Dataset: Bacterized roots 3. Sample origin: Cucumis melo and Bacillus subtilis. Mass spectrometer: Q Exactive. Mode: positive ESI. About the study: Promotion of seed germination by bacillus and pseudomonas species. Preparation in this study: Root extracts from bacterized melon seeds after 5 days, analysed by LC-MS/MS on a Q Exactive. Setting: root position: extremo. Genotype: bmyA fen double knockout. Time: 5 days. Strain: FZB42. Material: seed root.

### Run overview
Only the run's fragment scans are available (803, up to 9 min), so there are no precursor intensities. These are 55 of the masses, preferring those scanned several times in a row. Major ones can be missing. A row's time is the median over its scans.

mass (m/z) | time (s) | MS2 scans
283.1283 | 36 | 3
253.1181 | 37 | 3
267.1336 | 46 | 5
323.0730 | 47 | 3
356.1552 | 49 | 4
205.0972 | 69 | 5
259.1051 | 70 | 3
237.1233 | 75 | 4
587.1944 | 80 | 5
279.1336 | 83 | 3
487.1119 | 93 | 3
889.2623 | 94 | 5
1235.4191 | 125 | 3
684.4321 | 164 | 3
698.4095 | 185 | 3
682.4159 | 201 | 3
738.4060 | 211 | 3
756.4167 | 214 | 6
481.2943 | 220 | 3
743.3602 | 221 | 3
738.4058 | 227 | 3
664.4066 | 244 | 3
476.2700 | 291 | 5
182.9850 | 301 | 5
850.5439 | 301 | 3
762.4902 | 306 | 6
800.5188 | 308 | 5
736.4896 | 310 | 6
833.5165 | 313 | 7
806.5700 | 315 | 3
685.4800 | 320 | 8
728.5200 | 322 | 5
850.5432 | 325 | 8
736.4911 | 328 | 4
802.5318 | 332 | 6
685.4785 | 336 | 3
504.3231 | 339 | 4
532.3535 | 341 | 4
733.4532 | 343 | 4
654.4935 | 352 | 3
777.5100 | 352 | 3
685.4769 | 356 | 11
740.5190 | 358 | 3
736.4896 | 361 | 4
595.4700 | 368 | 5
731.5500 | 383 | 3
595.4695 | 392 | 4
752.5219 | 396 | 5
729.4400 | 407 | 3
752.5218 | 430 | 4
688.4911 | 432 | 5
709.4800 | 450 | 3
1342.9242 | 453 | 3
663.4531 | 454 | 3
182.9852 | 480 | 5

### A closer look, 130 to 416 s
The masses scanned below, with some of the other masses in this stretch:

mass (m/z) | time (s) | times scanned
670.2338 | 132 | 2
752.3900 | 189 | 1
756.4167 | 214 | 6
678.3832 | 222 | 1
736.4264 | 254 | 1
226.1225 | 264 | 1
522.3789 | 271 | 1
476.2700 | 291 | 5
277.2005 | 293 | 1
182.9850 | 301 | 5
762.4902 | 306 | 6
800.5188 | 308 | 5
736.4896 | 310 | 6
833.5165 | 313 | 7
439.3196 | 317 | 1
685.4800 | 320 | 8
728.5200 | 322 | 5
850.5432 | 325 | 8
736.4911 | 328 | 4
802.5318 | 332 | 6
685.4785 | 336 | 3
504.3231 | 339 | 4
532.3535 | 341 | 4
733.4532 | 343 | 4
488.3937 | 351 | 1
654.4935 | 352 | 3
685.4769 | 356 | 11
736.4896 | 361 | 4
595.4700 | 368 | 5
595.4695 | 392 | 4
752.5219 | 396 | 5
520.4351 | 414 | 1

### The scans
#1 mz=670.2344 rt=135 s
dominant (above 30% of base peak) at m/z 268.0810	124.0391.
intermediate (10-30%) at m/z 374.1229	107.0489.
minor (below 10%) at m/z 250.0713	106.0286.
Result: Tentative composition C30H40NO16+. (p = 0.50).
Peaks:
- 374.1229 C19H20NO7+
- 268.0810 C12H14NO6+
- 250.0713 C12H12NO5+
- 124.0391 C6H6NO2+
- 107.0489 C7H7O+

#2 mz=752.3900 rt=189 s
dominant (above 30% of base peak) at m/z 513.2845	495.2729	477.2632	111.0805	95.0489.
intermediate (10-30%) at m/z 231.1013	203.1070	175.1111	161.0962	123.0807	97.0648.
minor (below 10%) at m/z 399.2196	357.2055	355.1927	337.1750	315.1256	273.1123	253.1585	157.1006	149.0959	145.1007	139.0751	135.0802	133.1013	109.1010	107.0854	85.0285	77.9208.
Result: Likely formula C38H54O14 ([M+NH4]+, ion C38H58NO14+). (p = 0.98).
Peaks:
- 513.2845 C30H41O7+
- 495.2729 C30H39O6+
- 357.2055 C22H29O4+
- 273.1123 C16H17O4+
- 253.1585 C18H21O+
- 231.1013 C14H15O3+
- 203.1070 C13H15O2+
- 175.1111 C12H15O+
- 161.0962 C11H13O+
- 157.1006 C12H13+
- 149.0959 C10H13O+
- 145.1007 C11H13+
- 139.0751 C8H11O2+
- 135.0802 C9H11O+
- 133.1013 C10H13+
- 123.0807 C8H11O+
- 111.0805 C7H11O+
- 109.1010 C8H13+
- 107.0854 C8H11+
- 97.0648 C6H9O+
- 95.0489 C6H7O+
- 85.0285 C4H5O2+

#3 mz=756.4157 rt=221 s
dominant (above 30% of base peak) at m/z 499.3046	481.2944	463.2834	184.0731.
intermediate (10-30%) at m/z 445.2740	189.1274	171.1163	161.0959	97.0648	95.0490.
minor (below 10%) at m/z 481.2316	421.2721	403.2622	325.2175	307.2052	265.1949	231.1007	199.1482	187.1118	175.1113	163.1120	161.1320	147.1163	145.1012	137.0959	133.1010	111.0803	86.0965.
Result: Level 4: C38H62NO14+.
Peaks:
- 499.3046 C30H43O6+
- 403.2622 C28H35O2+
- 325.2175 C22H29O2+
- 307.2052 C22H27O+
- 265.1949 C20H25+
- 231.1007 C14H15O3+
- 199.1482 C15H19+
- 189.1274 C13H17O+
- 187.1118 C13H15O+
- 175.1113 C12H15O+
- 171.1163 C13H15+
- 163.1120 C11H15O+
- 161.1320 C12H17+
- 161.0959 C11H13O+
- 147.1163 C11H15+
- 145.1012 C11H13+
- 137.0959 C9H13O+
- 133.1010 C10H13+
- 111.0803 C7H11O+
- 97.0648 C6H9O+
- 95.0490 C6H7O+
- 86.0965 C5H12N+

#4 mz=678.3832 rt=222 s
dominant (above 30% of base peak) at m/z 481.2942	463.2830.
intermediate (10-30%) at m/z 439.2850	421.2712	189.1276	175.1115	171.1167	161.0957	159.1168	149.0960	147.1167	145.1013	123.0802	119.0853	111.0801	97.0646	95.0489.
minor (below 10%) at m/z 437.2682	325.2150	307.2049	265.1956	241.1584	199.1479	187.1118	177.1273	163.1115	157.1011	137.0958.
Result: Composition C36H56NO11+; not identified further. (p = 0.99). Likely class: Steroids and steroid derivatives.
Peaks:
- 481.2942 C30H41O5+ (loss of C6H15NO6)
- 439.2850 C28H39O4+
- 437.2682 C28H37O4+
- 421.2712 C28H37O3+
- 325.2150 C22H29O2+
- 307.2049 C22H27O+
- 265.1956 C20H25+
- 241.1584 C17H21O+
- 199.1479 C15H19+
- 189.1276 C13H17O+
- 187.1118 C13H15O+
- 177.1273 C12H17O+
- 175.1115 C12H15O+
- 171.1167 C13H15+
- 163.1115 C11H15O+
- 161.0957 C11H13O+
- 159.1168 C12H15+
- 157.1011 C12H13+
- 149.0960 C10H13O+
- 147.1167 C11H15+
- 145.1013 C11H13+
- 137.0958 C9H13O+
- 123.0802 C8H11O+
- 119.0853 C9H11+
- 111.0801 C7H11O+
- 97.0646 C6H9O+
- 95.0489 C6H7O+

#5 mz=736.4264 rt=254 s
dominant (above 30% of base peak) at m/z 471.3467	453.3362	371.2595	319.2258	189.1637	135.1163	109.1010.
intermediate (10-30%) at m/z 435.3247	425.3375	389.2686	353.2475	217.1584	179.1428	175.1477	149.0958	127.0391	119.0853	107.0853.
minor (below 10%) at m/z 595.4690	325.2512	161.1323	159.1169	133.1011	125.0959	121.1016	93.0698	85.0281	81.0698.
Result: Composition C39H62NO12+; not identified further. (p = 0.92).
Peaks:
- 471.3467 C30H47O4+
- 453.3362 C30H45O3+
- 435.3247 C30H43O2+
- 389.2686 C24H37O4+
- 353.2475 C24H33O2+
- 325.2512 C23H33O+
- 319.2258 C20H31O3+
- 217.1584 C15H21O+
- 189.1637 C14H21+
- 179.1428 C12H19O+
- 175.1477 C13H19+
- 161.1323 C12H17+
- 159.1169 C12H15+
- 149.0958 C10H13O+
- 135.1163 C10H15+
- 133.1011 C10H13+
- 127.0391 C6H7O3+
- 125.0959 C8H13O+
- 121.1016 C9H13+
- 119.0853 C9H11+
- 109.1010 C8H13+
- 107.0853 C8H11+
- 93.0698 C7H9+
- 85.0281 C4H5O2+
- 81.0698 C6H9+

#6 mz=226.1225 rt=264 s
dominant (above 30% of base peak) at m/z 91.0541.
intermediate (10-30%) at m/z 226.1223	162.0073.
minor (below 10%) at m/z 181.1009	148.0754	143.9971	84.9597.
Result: Composition C15H16NO+; not identified further. (p = 1.00).
Peaks:
- 226.1223 C15H16NO+ (precursor)
- 181.1009 C14H13+ (loss of CH3NO)
- 148.0754 C9H10NO+ (loss of C6H6)
- 91.0541 C7H7+ (loss of C8H9NO)

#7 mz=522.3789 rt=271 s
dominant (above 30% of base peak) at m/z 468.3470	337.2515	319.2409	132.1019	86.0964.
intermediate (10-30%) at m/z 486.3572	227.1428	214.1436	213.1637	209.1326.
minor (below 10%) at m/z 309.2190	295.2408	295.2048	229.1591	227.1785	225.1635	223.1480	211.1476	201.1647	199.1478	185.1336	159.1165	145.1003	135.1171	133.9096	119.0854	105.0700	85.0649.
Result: [M+H]+ of C30H51NO6: Leucocholic acid, CC(C)CC(NC(=O)CCC(C)C1CCC2C3C(O)CC4CC(O)CCC4(C)C3CC(O)C12C)C(=O)O, or an isomer much like it. (p = 0.96). Likely class: Steroids and steroid derivatives.
Peaks:
- 486.3572 C30H48NO4+ (loss of 2 H2O)
- 468.3470 C30H46NO3+ (loss of 3 H2O)
- 229.1591 C16H21O+
- 227.1785 C17H23+
- 227.1428 C16H19O+
- 225.1635 C17H21+
- 223.1480 C17H19+
- 214.1436 C11H20NO3+
- 213.1637 C16H21+
- 211.1476 C16H19+
- 209.1326 C16H17+
- 199.1478 C15H19+
- 159.1165 C12H15+
- 145.1003 C11H13+
- 135.1171 C10H15+
- 132.1019 C6H14NO2+
- 119.0854 C9H11+
- 105.0700 C8H9+
- 86.0964 C5H12N+
- 85.0649 C5H9O+
Candidates for C30H51NO6 [M+H]+, with the chance of each:
- 8% Leucocholic acid, CC(C)CC(NC(=O)CCC(C)C1CCC2C3C(O)CC4CC(O)CCC4(C)C3CC(O)C12C)C(=O)O
- 6% Ile-CA, CCC(C)C(NC(=O)CCC(C)C1CCC2C3C(O)CC4CC(O)CCC4(C)C3CC(O)C12C)C(=O)O
- 6% CC(CCC(=O)NCCCCCC(=O)O)C1CCC2C3C(O)CC4CC(O)CCC4(C)C3CC(O)C12C
- 3% CCC(C)C(NC(=O)CCC(C)C1CCC2C3CC(O)C4CC(O)CCC4(C)C3CC(O)C12C)C(=O)O
- 3% COC(=O)C(NC(=O)CCC(C)C1CCC2C3C(O)CC4CC(O)CCC4(C)C3CC(O)C12C)C(C)C
- 74% none of these

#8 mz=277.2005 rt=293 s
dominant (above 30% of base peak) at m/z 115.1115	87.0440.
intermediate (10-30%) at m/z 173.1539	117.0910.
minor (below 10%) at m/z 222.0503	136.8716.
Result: Likely formula C14H28O5 ([M+H]+, ion C14H29O5+). (p = 0.99).
Peaks:
- 173.1539 C10H21O2+ (loss of C4H8O3)
- 117.0910 C6H13O2+ (loss of C8H16O3)
- 115.1115 C7H15O+ (loss of C7H14O4)
- 87.0440 C4H7O2+ (loss of C10H22O3)

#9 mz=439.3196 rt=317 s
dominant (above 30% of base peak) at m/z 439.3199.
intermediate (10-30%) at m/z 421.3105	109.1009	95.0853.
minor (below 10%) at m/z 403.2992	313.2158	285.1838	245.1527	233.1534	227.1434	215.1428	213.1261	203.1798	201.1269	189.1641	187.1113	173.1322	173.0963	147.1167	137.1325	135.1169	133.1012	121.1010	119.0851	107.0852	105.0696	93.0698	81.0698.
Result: Composition C29H43O3+; not identified further. (p = 1.00).
Peaks:
- 439.3199 C29H43O3+ (precursor)
- 421.3105 C29H41O2+ (loss of H2O)
- 403.2992 C29H39O+ (loss of 2 H2O)
- 313.2158 C21H29O2+ (loss of C8H14O)
- 285.1838 C19H25O2+ (loss of C10H18O)
- 245.1527 C16H21O2+ (loss of C13H22O)
- 233.1534 C15H21O2+
- 227.1434 C16H19O+
- 215.1428 C15H19O+
- 213.1261 C15H17O+
- 203.1798 C15H23+
- 201.1269 C14H17O+
- 189.1641 C14H21+
- 187.1113 C13H15O+
- 173.1322 C13H17+
- 173.0963 C12H13O+
- 147.1167 C11H15+
- 137.1325 C10H17+
- 135.1169 C10H15+
- 133.1012 C10H13+
- 121.1010 C9H13+
- 119.0851 C9H11+
- 109.1009 C8H13+
- 107.0852 C8H11+
- 105.0696 C8H9+
- 95.0853 C7H11+
- 93.0698 C7H9+
- 81.0698 C6H9+

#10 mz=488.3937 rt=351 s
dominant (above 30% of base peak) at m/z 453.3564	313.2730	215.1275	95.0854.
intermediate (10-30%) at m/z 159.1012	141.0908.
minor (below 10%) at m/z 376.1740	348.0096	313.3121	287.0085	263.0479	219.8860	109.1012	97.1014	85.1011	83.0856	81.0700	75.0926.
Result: Composition C27H54NO6+; not identified further. (p = 0.99). Likely class: Glycerolipids.
Peaks:
- 453.3564 C27H49O5+ (loss of H2O + NH3)
- 313.2730 C19H37O3+ (loss of C8H17NO3)
- 215.1275 C11H19O4+
- 159.1012 C8H15O3+
- 141.0908 C8H13O2+
- 95.0854 C7H11+
- 85.1011 C6H13+
- 83.0856 C6H11+
- 81.0700 C6H9+

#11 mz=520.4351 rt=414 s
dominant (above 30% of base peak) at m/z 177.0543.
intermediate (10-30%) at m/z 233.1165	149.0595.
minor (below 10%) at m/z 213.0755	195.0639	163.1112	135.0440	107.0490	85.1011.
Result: Likely formula C32H54O4 ([M+NH4]+, ion C32H58NO4+). (p = 0.94).
Peaks:
- 233.1165 C14H17O3+
- 177.0543 C10H9O3+
- 149.0595 C9H9O2+
- 107.0490 C7H7O+

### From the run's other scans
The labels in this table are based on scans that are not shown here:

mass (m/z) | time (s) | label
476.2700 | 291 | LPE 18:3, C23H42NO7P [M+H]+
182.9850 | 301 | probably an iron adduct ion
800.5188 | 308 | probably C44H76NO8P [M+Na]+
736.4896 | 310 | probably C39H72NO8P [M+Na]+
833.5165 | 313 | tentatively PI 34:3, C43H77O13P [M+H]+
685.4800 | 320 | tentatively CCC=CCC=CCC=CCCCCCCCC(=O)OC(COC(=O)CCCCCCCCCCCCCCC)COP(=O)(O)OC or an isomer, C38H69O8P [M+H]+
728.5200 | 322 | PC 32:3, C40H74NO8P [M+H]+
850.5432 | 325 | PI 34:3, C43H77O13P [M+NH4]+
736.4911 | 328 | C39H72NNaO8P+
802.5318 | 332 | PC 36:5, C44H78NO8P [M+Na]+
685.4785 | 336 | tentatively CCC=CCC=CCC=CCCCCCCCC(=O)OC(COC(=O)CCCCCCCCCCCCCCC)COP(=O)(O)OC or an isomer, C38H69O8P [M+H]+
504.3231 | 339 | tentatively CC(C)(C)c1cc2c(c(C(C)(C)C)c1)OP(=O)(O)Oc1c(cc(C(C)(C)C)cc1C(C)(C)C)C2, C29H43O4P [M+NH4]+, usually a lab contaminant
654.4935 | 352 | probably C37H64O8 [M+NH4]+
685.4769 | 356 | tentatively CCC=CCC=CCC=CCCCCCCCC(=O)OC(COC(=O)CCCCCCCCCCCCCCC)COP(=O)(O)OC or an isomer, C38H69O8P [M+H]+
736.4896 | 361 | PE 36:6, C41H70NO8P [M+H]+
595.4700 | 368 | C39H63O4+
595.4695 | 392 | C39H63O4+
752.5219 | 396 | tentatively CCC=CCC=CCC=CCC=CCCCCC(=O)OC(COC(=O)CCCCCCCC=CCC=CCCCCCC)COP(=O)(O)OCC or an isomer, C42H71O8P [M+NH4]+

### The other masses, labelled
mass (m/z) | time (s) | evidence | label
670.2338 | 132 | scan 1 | tentatively C30H40NO16+
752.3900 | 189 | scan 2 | probably C38H54O14 [M+NH4]+
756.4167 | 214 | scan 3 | C38H62NO14+
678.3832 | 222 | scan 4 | C36H56NO11+
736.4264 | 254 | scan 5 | C39H62NO12+
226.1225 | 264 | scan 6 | C15H16NO+
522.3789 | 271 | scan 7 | Leucocholic acid or an isomer, C30H51NO6 [M+H]+
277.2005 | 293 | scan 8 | probably C14H28O5 [M+H]+
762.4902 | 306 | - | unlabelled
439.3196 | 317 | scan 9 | C29H43O3+
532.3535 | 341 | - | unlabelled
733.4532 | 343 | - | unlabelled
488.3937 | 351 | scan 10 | C27H54NO6+
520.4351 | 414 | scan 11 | probably C32H54O4 [M+NH4]+